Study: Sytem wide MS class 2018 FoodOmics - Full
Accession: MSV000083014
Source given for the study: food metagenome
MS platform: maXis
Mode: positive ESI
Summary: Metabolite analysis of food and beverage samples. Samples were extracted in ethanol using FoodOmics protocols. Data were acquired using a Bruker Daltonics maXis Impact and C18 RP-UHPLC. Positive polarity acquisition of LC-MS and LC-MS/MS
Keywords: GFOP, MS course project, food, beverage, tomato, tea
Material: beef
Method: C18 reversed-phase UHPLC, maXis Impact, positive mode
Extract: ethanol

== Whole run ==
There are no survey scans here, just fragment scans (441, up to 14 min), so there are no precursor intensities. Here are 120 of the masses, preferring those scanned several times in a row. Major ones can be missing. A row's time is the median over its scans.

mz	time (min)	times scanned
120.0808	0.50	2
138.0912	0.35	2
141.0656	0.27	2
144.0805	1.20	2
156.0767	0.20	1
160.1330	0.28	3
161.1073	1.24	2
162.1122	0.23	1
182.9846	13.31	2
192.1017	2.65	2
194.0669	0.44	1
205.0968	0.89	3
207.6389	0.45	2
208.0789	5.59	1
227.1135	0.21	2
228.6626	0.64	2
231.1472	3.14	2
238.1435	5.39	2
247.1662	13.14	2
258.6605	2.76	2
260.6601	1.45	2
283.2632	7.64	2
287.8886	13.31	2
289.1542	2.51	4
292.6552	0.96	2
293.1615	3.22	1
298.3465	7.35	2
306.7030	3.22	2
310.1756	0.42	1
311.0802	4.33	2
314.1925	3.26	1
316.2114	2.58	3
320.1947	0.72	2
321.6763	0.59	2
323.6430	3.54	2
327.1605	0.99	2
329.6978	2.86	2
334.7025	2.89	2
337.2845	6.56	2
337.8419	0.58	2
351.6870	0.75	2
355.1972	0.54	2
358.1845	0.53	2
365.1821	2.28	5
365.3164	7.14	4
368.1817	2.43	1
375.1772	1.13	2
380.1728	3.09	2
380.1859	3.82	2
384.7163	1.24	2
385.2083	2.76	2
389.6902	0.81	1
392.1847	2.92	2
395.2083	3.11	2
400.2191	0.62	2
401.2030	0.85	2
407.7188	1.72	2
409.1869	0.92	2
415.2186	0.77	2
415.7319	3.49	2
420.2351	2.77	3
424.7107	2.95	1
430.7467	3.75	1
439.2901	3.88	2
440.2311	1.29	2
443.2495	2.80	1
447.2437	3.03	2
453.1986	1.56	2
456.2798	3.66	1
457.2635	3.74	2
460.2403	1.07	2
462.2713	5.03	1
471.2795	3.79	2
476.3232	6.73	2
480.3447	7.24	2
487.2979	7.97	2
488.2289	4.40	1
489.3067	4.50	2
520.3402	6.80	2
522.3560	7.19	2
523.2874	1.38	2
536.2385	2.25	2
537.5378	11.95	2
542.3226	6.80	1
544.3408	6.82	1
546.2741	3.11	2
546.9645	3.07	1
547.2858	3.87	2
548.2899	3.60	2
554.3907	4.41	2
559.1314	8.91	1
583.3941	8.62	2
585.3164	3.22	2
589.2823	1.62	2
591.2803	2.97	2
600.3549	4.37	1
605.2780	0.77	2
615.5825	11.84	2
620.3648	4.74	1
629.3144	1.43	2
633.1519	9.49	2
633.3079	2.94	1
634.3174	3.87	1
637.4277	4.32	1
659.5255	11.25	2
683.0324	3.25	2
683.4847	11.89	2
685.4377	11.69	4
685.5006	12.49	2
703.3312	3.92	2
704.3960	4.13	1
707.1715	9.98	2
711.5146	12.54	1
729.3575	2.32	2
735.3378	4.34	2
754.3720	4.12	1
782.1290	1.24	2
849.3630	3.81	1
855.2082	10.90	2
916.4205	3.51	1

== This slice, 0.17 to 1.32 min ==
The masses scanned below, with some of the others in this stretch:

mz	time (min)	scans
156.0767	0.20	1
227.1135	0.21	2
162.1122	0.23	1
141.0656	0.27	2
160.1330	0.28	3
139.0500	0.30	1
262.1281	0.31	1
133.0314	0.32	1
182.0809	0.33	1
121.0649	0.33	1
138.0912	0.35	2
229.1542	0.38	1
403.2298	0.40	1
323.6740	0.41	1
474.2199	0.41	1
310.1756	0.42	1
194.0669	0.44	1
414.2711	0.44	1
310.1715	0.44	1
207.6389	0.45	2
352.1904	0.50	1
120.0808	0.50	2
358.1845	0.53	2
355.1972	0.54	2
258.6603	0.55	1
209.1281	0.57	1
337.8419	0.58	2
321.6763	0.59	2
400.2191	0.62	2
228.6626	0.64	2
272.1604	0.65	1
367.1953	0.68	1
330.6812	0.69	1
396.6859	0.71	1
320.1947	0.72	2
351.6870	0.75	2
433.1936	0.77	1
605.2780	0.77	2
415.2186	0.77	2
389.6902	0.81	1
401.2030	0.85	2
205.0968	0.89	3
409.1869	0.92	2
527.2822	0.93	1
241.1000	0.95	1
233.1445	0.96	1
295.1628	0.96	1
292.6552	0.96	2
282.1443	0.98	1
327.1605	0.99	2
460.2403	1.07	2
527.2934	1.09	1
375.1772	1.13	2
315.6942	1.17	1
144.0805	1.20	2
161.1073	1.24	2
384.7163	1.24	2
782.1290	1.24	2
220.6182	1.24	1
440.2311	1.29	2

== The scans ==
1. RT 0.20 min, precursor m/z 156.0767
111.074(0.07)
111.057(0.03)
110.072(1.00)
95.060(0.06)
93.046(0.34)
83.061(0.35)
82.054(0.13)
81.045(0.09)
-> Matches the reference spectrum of histidine. Formula C6H9N3O2, ion [M+H]+, structure NC(Cc1cnc[nH]1)C(=O)O.
Peak formulas, by exact mass:
81.045 C4H5N2+ (*Cc1cnc[nH]1)
83.061 C4H7N2+ (*Cc1cnc[nH]1)
93.046 C5H5N2+
95.060 C5H7N2+
110.072 C5H8N3+ histidine immonium

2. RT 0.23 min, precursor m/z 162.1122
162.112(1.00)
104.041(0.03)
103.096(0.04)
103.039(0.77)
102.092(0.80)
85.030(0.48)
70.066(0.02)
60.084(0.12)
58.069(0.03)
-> The ion is C7H16NO3+.
Peak formulas, by exact mass:
102.092 C5H12NO+
103.039 C4H7O3+
162.112 C7H16NO3+ (precursor)

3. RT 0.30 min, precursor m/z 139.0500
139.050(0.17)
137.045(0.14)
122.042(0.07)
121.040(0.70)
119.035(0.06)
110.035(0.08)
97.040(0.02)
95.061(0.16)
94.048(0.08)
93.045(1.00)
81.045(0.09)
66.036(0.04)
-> [M+H]+ of Urocanic acid (C6H6N2O2); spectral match. O=C(O)C=Cc1c[nH]cn1. (Organoheterocyclic compounds > Azoles).
Peak formulas, by exact mass:
93.045 C5H5N2+
95.061 C5H7N2+
97.040 C4H5N2O+
121.040 C6H5N2O+

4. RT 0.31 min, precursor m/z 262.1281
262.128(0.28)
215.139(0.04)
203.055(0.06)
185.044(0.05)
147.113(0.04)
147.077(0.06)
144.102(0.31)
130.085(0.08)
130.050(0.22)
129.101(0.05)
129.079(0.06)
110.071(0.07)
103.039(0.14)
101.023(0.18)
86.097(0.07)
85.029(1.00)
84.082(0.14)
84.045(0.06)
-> Lipid: CAR 4:1;O2 (C11H19NO6, [M+H]+). Only the carbons, unsaturation and extra oxygens of the chain are known.
Peak formulas, by exact mass:
84.045 C4H6NO+
84.082 C5H10N+
85.029 C4H5O2+
86.097 C5H12N+
101.023 C4H5O3+
103.039 C4H7O3+
130.050 C5H8NO3+
144.102 C7H14NO2+
185.044 C8H9O5+
203.055 C8H11O6+
262.128 C11H20NO6+ (precursor)

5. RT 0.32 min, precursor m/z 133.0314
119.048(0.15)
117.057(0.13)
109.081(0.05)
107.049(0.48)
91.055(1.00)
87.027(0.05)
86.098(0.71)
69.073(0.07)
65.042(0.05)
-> No confident formula. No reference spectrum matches.

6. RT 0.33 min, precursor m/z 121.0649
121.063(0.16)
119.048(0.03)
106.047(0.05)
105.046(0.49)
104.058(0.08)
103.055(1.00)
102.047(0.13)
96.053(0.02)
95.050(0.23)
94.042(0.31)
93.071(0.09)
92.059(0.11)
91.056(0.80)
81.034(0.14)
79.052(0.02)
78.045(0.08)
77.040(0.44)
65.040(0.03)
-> The ion is C8H9O+. Another ion of the same compound would help confirm this.

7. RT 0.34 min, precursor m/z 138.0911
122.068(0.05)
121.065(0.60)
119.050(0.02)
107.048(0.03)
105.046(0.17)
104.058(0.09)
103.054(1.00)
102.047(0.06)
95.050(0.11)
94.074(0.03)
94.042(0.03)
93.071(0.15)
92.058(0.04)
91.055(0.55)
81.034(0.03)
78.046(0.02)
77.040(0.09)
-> C8H11NO, seen as [M+H]+. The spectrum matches Tyramine, c1(CCN)ccc(O)cc1 (MSI level 2).
Peak formulas, by exact mass:
81.034 C5H5O+
91.055 C7H7+ benzyl/tropylium
93.071 C7H9+
95.050 C6H7O+
103.054 C8H7+
121.065 C8H9O+

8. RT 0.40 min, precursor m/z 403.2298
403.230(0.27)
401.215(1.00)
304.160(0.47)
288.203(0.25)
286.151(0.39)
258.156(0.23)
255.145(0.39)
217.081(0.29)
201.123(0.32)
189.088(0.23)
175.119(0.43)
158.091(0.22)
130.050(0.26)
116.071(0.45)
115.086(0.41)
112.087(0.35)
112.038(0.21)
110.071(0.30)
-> Tentative composition C16H31N6O6+.
Peak formulas, by exact mass:
110.071 C5H8N3+
112.087 C5H10N3+
115.086 C5H11N2O+
116.071 C5H10NO2+
130.050 C5H8NO3+
175.119 C6H15N4O2+
201.123 C9H17N2O3+
217.081 C6H11N5O4+•
255.145 C11H19N4O3+
258.156 C10H20N5O3+
286.151 C11H20N5O4+
288.203 C12H26N5O3+
304.160 C11H22N5O5+
403.230 C16H31N6O6+ (precursor)
Ranked candidates for C16H30N6O6 [M+H]+:
aspartylleucylarginine, CC(C)CC(NC(=O)C(N)CC(=O)O)C(=O)NC(CCCN=C(N)N)C(=O)O 0.20
glutamylvalylarginine, CC(C)C(NC(=O)C(N)CCC(=O)O)C(=O)NC(CCCN=C(N)N)C(=O)O 0.05
Asp-Ile-Arg, CCC(C)C(NC(=O)C(N)CC(=O)O)C(=O)NC(CCCN=C(N)N)C(=O)O 0.05
Val-Glu-Arg, CC(C)C(N)C(=O)NC(CCC(=O)O)C(=O)NC(CCCN=C(N)N)C(=O)O 0.03
none of these 0.67

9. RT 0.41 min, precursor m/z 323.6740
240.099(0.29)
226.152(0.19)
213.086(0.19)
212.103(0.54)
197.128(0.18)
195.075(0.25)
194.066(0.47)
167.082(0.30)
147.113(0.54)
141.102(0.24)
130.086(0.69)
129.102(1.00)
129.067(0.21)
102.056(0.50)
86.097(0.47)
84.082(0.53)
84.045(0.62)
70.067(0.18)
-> Fragments with one fitting formula: 102.056 C4H8NO2+, 86.097 C5H12N+, 84.045 C4H6NO+. No confident formula. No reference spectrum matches.

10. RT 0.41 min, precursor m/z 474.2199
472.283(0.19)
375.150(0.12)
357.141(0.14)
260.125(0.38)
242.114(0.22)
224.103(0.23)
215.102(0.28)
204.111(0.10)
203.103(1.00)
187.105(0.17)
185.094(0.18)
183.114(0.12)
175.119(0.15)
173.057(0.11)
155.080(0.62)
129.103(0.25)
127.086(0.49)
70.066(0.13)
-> Likely formula C19H31N5O9 ([M+H]+, ion C19H32N5O9+).
Peak formulas, by exact mass:
70.066 C4H8N+
127.086 C6H11N2O+
129.103 C6H13N2O+
155.080 C5H9N5O+•
175.119 C6H15N4O2+
183.114 C9H15N2O2+
203.103 C8H15N2O4+
215.102 C7H13N5O3+•
224.103 C10H14N3O3+
242.114 C10H16N3O4+
260.125 C10H18N3O5+
357.141 C14H21N4O7+
375.150 C14H23N4O8+
Ranked candidates for C19H31N5O9 [M+H]+:
CC(C)C(N)C(=O)NC(CC(=O)O)C(=O)NCC(=O)N1CCCC1C(=O)NC(CO)C(=O)O (in silico) 0.18
none of these 0.82

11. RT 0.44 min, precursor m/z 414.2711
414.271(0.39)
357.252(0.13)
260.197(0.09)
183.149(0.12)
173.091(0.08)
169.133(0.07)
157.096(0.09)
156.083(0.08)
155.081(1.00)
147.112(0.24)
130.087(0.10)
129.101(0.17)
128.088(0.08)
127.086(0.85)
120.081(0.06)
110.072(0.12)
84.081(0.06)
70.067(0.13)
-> Likely formula C19H35N5O5 ([M+H]+, ion C19H36N5O5+).
Peak formulas, by exact mass:
84.081 C5H10N+
110.072 C5H8N3+
120.081 C8H10N+
127.086 C6H11N2O+
130.087 C6H12NO2+
147.112 C6H15N2O2+
155.081 C7H11N2O2+
157.096 C7H13N2O2+
169.133 C9H17N2O+
183.149 C10H19N2O+
260.197 C12H26N3O3+
414.271 C19H36N5O5+ (precursor)
Ranked candidates for C19H35N5O5 [M+H]+:
CC(C)CC(NC(=O)C1CCCN1C(=O)CN)C(=O)NC(CCCCN)C(=O)O (in silico) 0.17
CCC(C)C(NC(=O)C1CCCN1C(=O)CN)C(=O)NC(CCCCN)C(=O)O (in silico) 0.06
none of these 0.77

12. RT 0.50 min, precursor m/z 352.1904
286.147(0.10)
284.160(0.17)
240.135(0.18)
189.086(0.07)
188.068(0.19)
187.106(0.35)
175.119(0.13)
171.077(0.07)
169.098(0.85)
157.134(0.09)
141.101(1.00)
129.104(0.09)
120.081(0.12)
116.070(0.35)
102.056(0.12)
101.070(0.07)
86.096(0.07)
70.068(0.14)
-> Fragments with one fitting formula: 157.134 C8H17N2O+, 120.081 C8H10N+, 116.070 C5H10NO2+, 101.070 C4H9N2O+, 86.096 C5H12N+. No confident formula. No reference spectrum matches.

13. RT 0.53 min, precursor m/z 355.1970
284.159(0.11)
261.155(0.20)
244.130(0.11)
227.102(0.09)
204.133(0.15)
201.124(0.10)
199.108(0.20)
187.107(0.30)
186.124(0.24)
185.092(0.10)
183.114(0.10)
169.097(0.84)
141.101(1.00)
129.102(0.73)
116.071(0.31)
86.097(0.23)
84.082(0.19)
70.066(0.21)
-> Likely formula C16H26N4O5 ([M+H]+, ion C16H27N4O5+).
Peak formulas, by exact mass:
84.082 C5H10N+
86.097 C5H12N+
116.071 C5H10NO2+
129.102 C6H13N2O+
141.101 C7H13N2O+
169.097 C8H13N2O2+
183.114 C9H15N2O2+
185.092 C8H13N2O3+
186.124 C8H16N3O2+
187.107 C8H15N2O3+
199.108 C9H15N2O3+
201.124 C9H17N2O3+
204.133 C8H18N3O3+
227.102 C10H15N2O4+
244.130 C10H18N3O4+
261.155 C10H21N4O4+
Ranked candidates for C16H26N4O5 [M+H]+:
CC(N)C(=O)N1CCCC1C(=O)NC(C)C(=O)N1CCCC1C(=O)O 0.50
none of these 0.50

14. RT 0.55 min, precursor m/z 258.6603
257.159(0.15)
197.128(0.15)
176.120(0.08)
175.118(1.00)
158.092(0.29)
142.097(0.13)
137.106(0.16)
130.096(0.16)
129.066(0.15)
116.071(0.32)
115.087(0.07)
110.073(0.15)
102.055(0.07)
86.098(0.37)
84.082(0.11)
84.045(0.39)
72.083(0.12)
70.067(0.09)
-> No confident formula. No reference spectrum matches.

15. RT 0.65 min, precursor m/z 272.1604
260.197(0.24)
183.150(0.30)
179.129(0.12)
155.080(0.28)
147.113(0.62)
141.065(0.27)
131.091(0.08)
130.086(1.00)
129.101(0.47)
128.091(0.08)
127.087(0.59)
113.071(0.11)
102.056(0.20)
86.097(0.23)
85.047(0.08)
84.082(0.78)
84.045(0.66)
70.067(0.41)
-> Tentative composition C12H22N3O4+.
Peak formulas, by exact mass:
84.045 C4H6NO+
84.082 C5H10N+
86.097 C5H12N+
102.056 C4H8NO2+
113.071 C5H9N2O+
127.087 C6H11N2O+
130.086 C6H12NO2+
141.065 C6H9N2O2+
147.113 C6H15N2O2+
179.129 C8H19O4+
183.150 C10H19N2O+

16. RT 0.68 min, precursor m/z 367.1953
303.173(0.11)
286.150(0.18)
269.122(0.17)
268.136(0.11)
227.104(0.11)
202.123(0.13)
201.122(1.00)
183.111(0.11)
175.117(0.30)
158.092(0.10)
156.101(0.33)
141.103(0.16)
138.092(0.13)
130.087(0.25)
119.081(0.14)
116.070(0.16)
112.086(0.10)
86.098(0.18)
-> Fragments with one fitting formula: 141.103 C7H13N2O+, 138.092 C8H12NO+, 130.087 C6H12NO2+, 119.081 C4H11N2O2+, 116.070 C5H10NO2+, 112.086 C5H10N3+. No confident formula. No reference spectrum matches.

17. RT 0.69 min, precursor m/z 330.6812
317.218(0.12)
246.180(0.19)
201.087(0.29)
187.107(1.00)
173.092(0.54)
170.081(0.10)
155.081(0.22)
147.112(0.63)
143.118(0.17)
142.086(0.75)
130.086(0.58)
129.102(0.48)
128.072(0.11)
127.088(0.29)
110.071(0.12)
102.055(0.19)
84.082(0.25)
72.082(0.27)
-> Fragments with one fitting formula: 127.088 C6H11N2O+, 110.071 C5H8N3+, 102.055 C4H8NO2+, 72.082 C4H10N+. No confident formula. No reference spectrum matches.

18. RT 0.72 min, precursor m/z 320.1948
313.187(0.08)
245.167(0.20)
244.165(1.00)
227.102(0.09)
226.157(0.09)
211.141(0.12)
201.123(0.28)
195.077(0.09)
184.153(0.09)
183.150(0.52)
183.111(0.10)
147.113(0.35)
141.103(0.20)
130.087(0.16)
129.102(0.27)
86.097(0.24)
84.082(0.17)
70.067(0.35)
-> Fragments with one fitting formula: 147.113 C6H15N2O2+, 141.103 C7H13N2O+, 130.087 C6H12NO2+, 86.097 C5H12N+, 84.082 C5H10N+. No confident formula. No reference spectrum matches.

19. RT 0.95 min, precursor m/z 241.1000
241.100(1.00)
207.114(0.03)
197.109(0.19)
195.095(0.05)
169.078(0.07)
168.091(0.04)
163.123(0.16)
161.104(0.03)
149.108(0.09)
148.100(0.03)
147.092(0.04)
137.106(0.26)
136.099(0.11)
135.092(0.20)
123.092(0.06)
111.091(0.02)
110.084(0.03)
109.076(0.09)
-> Mass differences fit CO2 to 197.109, CH2O2 to 195.095. Fragments with one fitting formula: 163.123 C10H15N2+, 149.108 C9H13N2+, 135.092 C8H11N2+, 123.092 C7H11N2+, 111.091 C6H11N2+, 109.076 C6H9N2+. No confident formula. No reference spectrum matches.

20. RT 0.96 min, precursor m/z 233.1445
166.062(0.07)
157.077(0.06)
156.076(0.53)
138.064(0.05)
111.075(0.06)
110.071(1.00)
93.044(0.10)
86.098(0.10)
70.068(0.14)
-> No confident formula. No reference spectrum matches.

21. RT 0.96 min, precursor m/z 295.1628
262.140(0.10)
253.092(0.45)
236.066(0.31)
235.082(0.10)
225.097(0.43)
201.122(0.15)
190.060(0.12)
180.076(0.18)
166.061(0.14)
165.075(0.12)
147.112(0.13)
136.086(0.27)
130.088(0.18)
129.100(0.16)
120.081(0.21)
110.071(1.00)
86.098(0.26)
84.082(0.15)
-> Fragments with one fitting formula: 147.112 C6H15N2O2+, 110.071 C5H8N3+, 84.082 C5H10N+. No confident formula. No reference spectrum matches.

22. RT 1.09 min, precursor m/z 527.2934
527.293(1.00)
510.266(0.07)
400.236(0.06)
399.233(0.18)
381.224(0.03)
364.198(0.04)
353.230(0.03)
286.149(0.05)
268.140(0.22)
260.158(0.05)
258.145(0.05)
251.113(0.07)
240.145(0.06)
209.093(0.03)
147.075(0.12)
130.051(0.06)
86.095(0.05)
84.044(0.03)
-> Tentative composition C22H39N8O7+.
Peak formulas, by exact mass:
84.044 C4H6NO+
130.051 C5H8NO3+
209.093 C10H13N2O3+
364.198 C17H26N5O4+
381.224 C17H29N6O4+
510.266 C22H36N7O7+
527.293 C22H39N8O7+ (precursor)

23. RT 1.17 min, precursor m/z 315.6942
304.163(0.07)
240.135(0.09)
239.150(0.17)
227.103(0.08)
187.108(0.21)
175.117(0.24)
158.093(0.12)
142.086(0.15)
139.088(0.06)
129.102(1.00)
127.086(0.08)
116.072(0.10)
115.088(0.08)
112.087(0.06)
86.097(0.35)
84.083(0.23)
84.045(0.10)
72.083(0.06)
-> Fragments with one fitting formula: 86.097 C5H12N+, 84.045 C4H6NO+. No confident formula. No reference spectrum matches.

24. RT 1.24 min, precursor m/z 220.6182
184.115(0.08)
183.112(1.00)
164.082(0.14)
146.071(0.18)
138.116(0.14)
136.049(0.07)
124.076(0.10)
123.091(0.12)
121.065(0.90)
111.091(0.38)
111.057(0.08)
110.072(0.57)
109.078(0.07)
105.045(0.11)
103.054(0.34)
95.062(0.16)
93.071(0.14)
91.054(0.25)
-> No confident formula. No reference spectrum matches.

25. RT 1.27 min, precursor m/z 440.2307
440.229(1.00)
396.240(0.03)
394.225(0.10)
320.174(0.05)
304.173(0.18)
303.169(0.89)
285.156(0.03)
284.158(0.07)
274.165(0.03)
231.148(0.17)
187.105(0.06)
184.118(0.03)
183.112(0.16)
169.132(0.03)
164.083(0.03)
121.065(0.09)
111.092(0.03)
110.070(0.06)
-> Mass differences fit CH2O2 to 394.225. Fragments with one fitting formula: 121.065 C8H9O+. No confident formula. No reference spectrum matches.

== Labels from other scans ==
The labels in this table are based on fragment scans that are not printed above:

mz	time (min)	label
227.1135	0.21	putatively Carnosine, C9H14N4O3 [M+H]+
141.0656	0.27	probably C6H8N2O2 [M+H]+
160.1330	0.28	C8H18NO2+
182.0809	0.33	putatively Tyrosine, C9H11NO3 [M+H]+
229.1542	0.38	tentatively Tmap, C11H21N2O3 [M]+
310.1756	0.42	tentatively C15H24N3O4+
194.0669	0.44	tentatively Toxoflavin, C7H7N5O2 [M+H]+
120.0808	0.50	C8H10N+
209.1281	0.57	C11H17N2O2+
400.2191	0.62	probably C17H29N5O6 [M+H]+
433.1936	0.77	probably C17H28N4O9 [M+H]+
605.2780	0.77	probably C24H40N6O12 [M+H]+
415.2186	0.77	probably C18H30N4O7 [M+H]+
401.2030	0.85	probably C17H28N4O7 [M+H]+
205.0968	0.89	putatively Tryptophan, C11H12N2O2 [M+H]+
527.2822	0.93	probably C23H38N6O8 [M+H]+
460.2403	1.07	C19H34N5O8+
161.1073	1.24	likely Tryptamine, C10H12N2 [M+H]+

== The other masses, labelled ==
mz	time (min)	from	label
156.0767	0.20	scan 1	putatively histidine, C6H9N3O2 [M+H]+
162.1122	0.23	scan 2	C7H16NO3+
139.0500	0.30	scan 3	putatively Urocanic acid, C6H6N2O2 [M+H]+
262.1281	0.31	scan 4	CAR 4:1;O2, C11H19NO6 [M+H]+
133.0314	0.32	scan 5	not assigned
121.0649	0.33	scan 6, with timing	probably [M+H-NH3]+ of the molecule that gives 138.0912 (putatively Tyramine)
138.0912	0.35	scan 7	putatively Tyramine, C8H11NO [M+H]+
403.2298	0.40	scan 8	tentatively C16H31N6O6+
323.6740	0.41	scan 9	not assigned
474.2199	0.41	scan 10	probably C19H31N5O9 [M+H]+
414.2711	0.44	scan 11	probably C19H35N5O5 [M+H]+
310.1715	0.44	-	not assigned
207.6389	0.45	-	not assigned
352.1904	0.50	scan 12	not assigned
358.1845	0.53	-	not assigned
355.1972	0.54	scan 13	probably C16H26N4O5 [M+H]+
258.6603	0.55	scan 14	not assigned
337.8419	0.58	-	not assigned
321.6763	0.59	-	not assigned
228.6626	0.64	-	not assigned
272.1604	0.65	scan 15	tentatively C12H22N3O4+
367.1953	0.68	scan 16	not assigned
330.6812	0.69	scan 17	not assigned
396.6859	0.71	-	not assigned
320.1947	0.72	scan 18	not assigned
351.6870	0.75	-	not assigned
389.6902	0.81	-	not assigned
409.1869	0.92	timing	probably [2M+H]+ of the molecule that gives 205.0968 (putatively Tryptophan)
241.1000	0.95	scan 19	not assigned
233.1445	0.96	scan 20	not assigned
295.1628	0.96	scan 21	not assigned
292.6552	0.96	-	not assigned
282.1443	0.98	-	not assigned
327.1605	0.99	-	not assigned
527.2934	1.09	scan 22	tentatively C22H39N8O7+
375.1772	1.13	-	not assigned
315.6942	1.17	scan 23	not assigned
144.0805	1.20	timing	probably [M+H-NH3]+ of the molecule that gives 161.1073 (likely Tryptamine)
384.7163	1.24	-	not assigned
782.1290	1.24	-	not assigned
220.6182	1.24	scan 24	not assigned
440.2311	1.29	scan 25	not assigned

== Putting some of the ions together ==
- At 0.35 min, 2 masses probably come from one molecule, putatively Tyramine (C8H11NO): 138.0912 [M+H]+ and 121.0649 [M+H-NH3]+.
- At 0.89 min, 2 masses probably come from one molecule, putatively Tryptophan (C11H12N2O2): 205.0968 [M+H]+ and 409.1869 [2M+H]+.
- At 1.24 min, 2 masses probably come from one molecule, likely Tryptamine (C10H12N2): 161.1073 [M+H]+ and 144.0805 [M+H-NH3]+.